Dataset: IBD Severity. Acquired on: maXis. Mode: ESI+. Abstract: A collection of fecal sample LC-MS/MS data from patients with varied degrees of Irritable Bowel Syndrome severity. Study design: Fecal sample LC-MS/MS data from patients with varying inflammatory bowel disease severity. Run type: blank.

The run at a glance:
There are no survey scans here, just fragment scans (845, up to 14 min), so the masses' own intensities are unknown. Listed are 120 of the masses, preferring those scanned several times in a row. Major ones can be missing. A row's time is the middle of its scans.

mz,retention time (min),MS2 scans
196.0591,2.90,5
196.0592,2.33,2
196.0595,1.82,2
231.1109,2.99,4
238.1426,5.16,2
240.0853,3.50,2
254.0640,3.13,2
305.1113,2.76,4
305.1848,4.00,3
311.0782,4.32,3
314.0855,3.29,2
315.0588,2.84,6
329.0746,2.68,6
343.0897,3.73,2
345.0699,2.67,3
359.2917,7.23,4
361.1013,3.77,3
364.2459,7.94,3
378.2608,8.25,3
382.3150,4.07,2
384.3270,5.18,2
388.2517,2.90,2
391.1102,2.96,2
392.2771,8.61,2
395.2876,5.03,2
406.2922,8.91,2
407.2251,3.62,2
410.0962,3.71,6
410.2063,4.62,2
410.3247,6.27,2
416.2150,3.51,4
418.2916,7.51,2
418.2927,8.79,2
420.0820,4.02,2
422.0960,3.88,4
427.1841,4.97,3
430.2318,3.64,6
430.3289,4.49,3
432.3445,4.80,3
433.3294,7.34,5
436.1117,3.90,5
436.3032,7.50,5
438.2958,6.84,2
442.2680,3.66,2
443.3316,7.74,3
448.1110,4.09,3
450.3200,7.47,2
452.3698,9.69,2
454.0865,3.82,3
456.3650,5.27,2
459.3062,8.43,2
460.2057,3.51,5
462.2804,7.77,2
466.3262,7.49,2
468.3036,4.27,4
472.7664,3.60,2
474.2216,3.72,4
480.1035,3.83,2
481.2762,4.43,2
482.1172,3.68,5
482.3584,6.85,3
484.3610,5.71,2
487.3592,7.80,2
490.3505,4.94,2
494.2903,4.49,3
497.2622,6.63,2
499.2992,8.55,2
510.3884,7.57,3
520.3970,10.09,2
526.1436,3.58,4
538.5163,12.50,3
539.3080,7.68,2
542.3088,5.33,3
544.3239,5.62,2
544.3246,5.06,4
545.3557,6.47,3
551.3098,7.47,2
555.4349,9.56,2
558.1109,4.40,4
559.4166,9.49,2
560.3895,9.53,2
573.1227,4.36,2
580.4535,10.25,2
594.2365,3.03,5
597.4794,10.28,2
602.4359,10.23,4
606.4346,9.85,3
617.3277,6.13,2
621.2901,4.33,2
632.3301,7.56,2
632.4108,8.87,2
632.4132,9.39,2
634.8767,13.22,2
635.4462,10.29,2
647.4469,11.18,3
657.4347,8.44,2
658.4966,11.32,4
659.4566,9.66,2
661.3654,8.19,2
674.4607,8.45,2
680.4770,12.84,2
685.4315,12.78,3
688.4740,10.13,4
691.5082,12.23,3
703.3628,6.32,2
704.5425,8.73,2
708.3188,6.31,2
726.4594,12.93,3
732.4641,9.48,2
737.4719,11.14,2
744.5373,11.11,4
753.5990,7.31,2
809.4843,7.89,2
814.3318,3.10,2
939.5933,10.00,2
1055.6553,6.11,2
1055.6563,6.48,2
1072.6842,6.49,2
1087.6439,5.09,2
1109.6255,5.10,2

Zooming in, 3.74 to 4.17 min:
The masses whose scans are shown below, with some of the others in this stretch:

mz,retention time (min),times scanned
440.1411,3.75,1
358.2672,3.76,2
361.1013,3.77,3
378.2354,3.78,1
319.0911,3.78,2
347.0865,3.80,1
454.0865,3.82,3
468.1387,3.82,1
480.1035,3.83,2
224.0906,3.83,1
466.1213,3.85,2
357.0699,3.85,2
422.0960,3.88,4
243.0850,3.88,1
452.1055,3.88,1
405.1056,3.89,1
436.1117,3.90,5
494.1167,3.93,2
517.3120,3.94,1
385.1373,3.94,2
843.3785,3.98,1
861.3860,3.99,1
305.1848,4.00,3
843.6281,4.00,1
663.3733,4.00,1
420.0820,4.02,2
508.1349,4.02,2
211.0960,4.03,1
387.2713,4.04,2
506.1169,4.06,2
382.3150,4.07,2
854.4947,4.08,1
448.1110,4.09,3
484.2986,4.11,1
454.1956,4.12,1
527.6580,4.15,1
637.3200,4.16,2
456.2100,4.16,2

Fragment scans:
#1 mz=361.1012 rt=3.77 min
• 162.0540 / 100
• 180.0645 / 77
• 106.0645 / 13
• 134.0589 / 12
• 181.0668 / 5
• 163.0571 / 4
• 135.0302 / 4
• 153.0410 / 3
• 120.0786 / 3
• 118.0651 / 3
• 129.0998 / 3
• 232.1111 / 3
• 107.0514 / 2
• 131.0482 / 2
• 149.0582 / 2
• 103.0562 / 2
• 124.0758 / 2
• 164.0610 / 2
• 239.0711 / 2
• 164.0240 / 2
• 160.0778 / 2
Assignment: Likely formula C17H16N2O7 ([M+H]+, ion C17H17N2O7+).
Peak formulas, by exact mass:
  106.0645 C7H8N+
  134.0589 C8H8NO+
  162.0540 C9H8NO2+
  180.0645 C9H10NO3+

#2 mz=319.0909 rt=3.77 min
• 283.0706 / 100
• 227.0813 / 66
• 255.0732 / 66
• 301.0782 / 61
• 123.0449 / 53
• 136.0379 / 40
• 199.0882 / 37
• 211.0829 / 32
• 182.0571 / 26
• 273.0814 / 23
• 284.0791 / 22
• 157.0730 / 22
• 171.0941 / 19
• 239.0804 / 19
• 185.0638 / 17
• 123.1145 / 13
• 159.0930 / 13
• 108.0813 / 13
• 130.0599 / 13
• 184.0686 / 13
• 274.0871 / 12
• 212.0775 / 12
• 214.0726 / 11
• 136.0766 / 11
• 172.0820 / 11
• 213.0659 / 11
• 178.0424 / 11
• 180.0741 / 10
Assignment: Likely formula C15H14N2O6 ([M+H]+, ion C15H15N2O6+).
Peak formulas, by exact mass:
  108.0813 C7H10N+
  136.0379 C7H6NO2+
  213.0659 C12H9N2O2+
  227.0813 C13H11N2O2+
  239.0804 C14H11N2O2+
  255.0732 C14H11N2O3+
  283.0706 C15H11N2O4+
  301.0782 C15H13N2O5+

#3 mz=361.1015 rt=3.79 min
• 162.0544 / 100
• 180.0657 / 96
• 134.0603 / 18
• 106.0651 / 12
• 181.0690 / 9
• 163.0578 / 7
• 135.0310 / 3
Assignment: Likely formula C17H16N2O7 ([M+H]+, ion C17H17N2O7+).
Peak formulas, by exact mass:
  106.0651 C7H8N+
  134.0603 C8H8NO+
  162.0544 C9H8NO2+
  180.0657 C9H10NO3+

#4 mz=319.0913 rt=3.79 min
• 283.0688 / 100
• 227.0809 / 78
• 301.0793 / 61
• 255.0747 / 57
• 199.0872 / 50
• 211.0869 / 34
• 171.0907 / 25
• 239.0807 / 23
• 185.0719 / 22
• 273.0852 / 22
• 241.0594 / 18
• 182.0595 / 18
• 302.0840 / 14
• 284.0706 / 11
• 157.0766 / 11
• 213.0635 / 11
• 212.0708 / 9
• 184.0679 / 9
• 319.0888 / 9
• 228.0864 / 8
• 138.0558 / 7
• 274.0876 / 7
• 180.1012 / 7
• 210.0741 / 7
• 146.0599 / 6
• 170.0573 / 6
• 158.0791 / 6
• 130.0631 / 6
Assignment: Likely formula C15H14N2O6 ([M+H]+, ion C15H15N2O6+).
Peak formulas, by exact mass:
  130.0631 C9H8N+
  146.0599 C9H8NO+
  157.0766 C10H9N2+
  171.0907 C11H11N2+
  182.0595 C12H8NO+
  199.0872 C12H11N2O+
  210.0741 C10H12NO4+
  211.0869 C13H11N2O+
  212.0708 C13H10NO2+
  213.0635 C12H9N2O2+
  227.0809 C13H11N2O2+
  239.0807 C14H11N2O2+
  241.0594 C13H9N2O3+
  255.0747 C14H11N2O3+
  273.0852 C14H13N2O4+
  283.0688 C15H11N2O4+
  301.0793 C15H13N2O5+
  319.0888 precursor

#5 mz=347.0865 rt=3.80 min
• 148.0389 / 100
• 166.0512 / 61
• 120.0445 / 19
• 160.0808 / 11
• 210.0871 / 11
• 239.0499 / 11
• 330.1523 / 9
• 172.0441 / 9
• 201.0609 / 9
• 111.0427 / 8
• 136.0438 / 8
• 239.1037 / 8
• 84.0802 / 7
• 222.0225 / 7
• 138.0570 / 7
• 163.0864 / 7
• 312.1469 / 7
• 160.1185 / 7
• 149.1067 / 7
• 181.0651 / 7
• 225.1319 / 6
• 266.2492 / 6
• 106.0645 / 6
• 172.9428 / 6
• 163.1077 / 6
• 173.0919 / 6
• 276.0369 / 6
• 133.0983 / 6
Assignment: Fragments with one fitting formula: 106.0645 C7H8N+, 84.0802 C5H10N+. Formula: undetermined. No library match.

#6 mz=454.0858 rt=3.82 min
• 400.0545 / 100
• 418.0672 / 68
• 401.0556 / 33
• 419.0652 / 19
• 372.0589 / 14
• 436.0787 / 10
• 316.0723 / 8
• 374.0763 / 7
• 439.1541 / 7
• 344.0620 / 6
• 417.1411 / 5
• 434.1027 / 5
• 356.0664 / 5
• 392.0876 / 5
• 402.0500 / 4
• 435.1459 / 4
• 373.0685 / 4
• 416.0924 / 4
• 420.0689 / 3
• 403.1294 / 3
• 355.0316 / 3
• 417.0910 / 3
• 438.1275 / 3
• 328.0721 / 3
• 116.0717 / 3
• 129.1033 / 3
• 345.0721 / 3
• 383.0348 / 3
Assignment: Neutral losses: 2 H2O to 418.0672, 3 H2O to 400.0545. Formula: undetermined. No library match.

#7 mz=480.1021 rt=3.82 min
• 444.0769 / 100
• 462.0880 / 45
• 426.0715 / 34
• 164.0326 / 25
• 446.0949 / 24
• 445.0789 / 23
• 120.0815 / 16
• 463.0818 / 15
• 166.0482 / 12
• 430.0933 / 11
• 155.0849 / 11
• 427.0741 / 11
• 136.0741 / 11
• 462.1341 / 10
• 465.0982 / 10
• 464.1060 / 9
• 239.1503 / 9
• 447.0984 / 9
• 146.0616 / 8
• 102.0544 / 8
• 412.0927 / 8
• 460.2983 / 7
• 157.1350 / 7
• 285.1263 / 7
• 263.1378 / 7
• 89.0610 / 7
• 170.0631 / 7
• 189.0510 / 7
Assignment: Neutral losses: 3 H2O to 426.0715. Fragments with one fitting formula: 155.0849 C12H11+, 102.0544 C4H8NO2+. Formula: undetermined. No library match.

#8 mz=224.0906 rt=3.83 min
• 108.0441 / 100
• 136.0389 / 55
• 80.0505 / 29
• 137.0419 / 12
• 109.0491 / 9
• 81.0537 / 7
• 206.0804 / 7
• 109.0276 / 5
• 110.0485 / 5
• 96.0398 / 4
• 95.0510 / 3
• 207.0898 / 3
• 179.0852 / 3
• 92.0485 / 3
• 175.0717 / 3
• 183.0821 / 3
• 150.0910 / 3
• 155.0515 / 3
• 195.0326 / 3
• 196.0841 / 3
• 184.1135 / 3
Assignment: Likely formula C11H13NO4 ([M+H]+, ion C11H14NO4+). Likely class: Benzene and substituted derivatives.
Peak formulas, by exact mass:
  80.0505 C5H6N+
  108.0441 C6H6NO+
  109.0276 C6H5O2+
  136.0389 C7H6NO2+
  206.0804 C11H12NO3+
Chance of each structure for C11H13NO4 [M+H]+:
  5-(butanoylamino)-2-hydroxybenzoic acid, CCCC(=O)Nc1ccc(O)c(C(=O)O)c1 48%
  2-hydroxy-5-(2-methylpropanoylamino)benzoic acid, CC(C)C(=O)Nc1ccc(O)c(C(=O)O)c1 6%
  something else 46%

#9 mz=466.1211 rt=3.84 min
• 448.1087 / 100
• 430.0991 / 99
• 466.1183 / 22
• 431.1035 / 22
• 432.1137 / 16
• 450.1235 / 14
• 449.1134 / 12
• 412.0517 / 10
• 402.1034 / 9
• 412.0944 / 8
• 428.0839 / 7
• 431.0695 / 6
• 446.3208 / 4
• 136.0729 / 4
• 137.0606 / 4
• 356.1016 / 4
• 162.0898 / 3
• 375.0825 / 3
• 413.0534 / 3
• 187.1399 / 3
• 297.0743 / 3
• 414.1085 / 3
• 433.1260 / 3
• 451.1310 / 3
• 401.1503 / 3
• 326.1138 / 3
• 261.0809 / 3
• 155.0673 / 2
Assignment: Neutral losses: H2O to 448.1087, 2 H2O to 430.0991. Candidate ion formulas, none certain: C24H18F2N3O5+, score 0.13; C16H25N3O11P+, score 0.12. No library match.

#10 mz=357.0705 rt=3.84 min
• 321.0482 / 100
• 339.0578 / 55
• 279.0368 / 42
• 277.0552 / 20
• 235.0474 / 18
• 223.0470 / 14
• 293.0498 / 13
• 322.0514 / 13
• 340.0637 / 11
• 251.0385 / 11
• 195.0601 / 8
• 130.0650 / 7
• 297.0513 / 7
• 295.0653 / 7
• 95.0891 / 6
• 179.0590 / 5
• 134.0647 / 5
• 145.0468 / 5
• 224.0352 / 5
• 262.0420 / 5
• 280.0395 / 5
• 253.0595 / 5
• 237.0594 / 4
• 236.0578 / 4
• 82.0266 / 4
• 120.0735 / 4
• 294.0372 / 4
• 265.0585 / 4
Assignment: Likely formula C17H12N2O7 ([M+H]+, ion C17H13N2O7+).
Peak formulas, by exact mass:
  130.0650 C9H8N+
  179.0590 C12H7N2+
  253.0595 C14H9N2O3+
  297.0513 C15H9N2O5+
  321.0482 C17H9N2O5+
  339.0578 C17H11N2O6+

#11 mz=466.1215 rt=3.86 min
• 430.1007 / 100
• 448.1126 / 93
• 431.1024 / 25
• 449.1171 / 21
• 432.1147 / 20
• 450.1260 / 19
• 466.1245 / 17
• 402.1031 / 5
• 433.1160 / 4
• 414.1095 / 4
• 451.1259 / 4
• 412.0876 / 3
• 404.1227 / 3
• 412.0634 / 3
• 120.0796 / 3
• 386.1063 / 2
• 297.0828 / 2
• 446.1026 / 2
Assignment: Formula only (level 4): C22H14F3N7O2, [M+H]+.
Peak formulas, by exact mass:
  430.1007 C22H11F3N7+
  448.1126 C22H13F3N7O+
  466.1245 precursor

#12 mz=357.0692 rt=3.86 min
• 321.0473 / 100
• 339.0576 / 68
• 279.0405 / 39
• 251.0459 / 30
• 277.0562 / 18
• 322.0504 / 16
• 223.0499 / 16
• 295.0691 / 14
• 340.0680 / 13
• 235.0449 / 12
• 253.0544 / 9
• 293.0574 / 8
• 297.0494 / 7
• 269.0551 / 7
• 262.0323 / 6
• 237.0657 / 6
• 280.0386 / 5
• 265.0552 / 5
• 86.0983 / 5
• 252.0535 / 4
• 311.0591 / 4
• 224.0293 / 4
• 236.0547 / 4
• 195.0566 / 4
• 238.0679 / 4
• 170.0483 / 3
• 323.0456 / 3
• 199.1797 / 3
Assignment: Likely formula C17H12N2O7 ([M+H]+, ion C17H13N2O7+).
Peak formulas, by exact mass:
  223.0499 C13H7N2O2+
  237.0657 C14H9N2O2+
  262.0323 C12H8NO6+
  269.0551 C14H9N2O4+
  295.0691 C16H11N2O4+
  297.0494 C15H9N2O5+
  321.0473 C17H9N2O5+
  339.0576 C17H11N2O6+

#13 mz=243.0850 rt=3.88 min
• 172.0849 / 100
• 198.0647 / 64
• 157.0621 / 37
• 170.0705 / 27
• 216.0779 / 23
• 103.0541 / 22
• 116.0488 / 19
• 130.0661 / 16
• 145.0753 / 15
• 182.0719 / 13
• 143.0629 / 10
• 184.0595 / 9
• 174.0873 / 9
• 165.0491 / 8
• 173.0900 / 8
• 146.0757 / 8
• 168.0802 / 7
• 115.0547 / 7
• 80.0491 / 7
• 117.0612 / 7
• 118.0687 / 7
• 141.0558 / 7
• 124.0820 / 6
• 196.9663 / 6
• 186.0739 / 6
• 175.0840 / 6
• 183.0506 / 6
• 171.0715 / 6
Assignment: [M+H]+ of C12H10N4O2, probably lumichrome, Cc1cc2nc3[nH]c(=O)[nH]c(=O)c3nc2cc1C. Likely class: Pteridines and derivatives.
Peak formulas, by exact mass:
  80.0491 C5H6N+
  103.0541 C8H7+
  115.0547 C9H7+
  116.0488 C8H6N+
  145.0753 C9H9N2+
  170.0705 C10H8N3+
  172.0849 C10H10N3+
  182.0719 C11H8N3+
  198.0647 C11H8N3O+
Chance of each structure for C12H10N4O2 [M+H]+:
  lumichrome, Cc1cc2nc3[nH]c(=O)[nH]c(=O)c3nc2cc1C 88%
  something else 12%

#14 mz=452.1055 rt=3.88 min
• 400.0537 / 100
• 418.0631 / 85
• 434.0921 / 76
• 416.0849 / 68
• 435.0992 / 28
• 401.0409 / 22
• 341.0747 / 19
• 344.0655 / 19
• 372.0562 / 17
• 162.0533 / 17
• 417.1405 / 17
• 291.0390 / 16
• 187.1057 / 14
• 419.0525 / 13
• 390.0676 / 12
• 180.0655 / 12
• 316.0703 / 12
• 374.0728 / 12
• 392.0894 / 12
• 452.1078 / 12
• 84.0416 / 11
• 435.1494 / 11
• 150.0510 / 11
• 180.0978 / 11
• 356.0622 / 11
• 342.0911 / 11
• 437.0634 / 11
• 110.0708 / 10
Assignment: Neutral losses: 2 H2O to 416.0849. Candidate ion formulas, none certain: C15H23N3O11P+, score 0.14. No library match.

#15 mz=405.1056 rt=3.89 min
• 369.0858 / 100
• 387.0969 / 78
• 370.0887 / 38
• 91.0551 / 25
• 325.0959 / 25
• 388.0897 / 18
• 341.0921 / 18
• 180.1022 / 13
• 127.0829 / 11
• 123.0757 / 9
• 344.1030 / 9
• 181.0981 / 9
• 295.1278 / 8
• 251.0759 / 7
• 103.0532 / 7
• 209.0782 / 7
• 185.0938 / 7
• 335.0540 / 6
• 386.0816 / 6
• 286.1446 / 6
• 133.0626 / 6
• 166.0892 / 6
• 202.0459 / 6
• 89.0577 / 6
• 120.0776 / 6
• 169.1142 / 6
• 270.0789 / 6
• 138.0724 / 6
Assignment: Neutral losses: H2O to 387.0969, 2 H2O to 369.0858, CH2O2 + H2O to 341.0921. Formula: undetermined. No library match.

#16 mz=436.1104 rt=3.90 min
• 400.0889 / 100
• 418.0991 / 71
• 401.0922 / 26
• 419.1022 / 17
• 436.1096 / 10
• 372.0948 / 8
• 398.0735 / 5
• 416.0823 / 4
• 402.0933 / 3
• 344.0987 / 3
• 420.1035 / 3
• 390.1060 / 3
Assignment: Neutral losses: H2O to 418.0991, 2 H2O to 400.0889. Formula: undetermined. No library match.

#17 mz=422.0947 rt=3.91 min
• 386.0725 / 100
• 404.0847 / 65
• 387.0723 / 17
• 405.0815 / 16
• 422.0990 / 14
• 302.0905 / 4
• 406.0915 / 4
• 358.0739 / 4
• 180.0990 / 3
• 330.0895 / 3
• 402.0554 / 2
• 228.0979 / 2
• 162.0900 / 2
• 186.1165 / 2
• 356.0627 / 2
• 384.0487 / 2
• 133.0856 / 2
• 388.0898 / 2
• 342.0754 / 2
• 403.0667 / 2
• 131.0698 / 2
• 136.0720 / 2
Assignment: Tentative composition C21H16N3O7+.
Peak formulas, by exact mass:
  386.0725 C21H12N3O5+
  404.0847 C21H14N3O6+
  422.0990 precursor

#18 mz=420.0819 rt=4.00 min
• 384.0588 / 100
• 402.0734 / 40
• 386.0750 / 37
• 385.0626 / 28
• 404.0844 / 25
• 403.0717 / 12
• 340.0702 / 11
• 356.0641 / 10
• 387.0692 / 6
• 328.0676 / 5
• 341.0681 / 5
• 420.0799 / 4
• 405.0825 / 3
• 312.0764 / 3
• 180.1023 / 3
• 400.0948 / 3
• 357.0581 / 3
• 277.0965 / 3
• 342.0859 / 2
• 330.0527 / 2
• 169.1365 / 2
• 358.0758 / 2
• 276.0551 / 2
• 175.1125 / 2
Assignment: Likely formula C21H13N3O7 ([M+H]+, ion C21H14N3O7+).
Peak formulas, by exact mass:
  402.0734 C21H12N3O6+
  420.0799 precursor

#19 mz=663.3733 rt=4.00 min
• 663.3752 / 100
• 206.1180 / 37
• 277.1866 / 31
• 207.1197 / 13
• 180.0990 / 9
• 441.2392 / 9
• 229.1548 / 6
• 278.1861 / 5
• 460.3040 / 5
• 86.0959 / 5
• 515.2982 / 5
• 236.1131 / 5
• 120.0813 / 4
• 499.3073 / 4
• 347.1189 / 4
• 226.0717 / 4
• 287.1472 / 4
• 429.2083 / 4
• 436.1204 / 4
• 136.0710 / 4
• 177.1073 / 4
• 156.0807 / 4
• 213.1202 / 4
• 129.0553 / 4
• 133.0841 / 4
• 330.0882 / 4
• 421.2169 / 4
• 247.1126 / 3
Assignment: Fragments with one fitting formula: 156.0807 C11H10N+, 86.0959 C5H12N+. Formula: undetermined. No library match.

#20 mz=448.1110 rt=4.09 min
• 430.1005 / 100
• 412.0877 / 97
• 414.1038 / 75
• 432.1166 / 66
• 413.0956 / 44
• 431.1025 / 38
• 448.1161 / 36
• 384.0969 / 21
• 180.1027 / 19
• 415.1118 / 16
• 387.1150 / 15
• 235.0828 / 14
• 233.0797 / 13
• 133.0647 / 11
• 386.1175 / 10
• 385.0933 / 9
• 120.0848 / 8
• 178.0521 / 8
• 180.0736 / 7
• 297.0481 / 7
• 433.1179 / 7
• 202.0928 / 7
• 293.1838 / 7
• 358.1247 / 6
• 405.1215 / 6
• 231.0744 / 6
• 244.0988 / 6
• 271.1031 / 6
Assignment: C17H16F2N9O2S+ fits the precursor's mass; [M+H]+ of C17H15F2N9O2S. Structure not assigned.
Peak formulas, by exact mass:
  385.0933 C16H11F2N8O2+
  386.1175 C17H14F2N7O2+
  387.1150 C16H16FN8OS+
  412.0877 C17H12F2N9S+
  430.1005 C17H14F2N9OS+

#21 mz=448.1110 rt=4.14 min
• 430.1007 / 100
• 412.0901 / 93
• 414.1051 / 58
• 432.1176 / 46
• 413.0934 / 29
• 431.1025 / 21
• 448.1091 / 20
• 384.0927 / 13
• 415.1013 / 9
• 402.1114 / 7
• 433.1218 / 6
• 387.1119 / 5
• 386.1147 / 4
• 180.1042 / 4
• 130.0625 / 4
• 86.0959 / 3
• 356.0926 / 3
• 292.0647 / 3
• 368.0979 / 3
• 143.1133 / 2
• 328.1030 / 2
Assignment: Neutral losses: H2O to 430.1007, 2 H2O to 412.0901, CH2O2 + H2O to 384.0927. Candidate ion formulas, none certain: C20H19FN3O8+, score 0.16. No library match.

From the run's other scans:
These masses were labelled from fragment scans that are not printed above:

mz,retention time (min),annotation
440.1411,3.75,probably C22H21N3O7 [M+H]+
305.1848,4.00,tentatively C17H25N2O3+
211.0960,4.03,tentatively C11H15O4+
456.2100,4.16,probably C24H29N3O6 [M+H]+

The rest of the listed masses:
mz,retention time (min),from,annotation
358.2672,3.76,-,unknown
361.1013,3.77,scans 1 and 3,probably C17H16N2O7 [M+H]+
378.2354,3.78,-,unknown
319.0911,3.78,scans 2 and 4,probably C15H14N2O6 [M+H]+
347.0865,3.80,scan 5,unknown
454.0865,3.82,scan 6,unknown
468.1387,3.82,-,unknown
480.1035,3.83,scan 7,unknown
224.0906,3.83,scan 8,probably C11H13NO4 [M+H]+
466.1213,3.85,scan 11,probably C22H14F3N7O2 [M+H]+
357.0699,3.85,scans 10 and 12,probably C17H12N2O7 [M+H]+
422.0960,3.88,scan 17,tentatively C21H16N3O7+
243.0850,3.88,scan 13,"likely lumichrome, C12H10N4O2 [M+H]+"
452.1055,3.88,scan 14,unknown
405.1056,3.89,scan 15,unknown
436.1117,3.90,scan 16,unknown
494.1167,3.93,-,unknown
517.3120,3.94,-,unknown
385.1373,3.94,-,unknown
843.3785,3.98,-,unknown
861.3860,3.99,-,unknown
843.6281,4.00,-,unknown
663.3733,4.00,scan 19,unknown
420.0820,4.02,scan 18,probably C21H13N3O7 [M+H]+
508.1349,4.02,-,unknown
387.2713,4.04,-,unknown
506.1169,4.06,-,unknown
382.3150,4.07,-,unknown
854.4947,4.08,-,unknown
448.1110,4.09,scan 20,probably C17H15F2N9O2S [M+H]+
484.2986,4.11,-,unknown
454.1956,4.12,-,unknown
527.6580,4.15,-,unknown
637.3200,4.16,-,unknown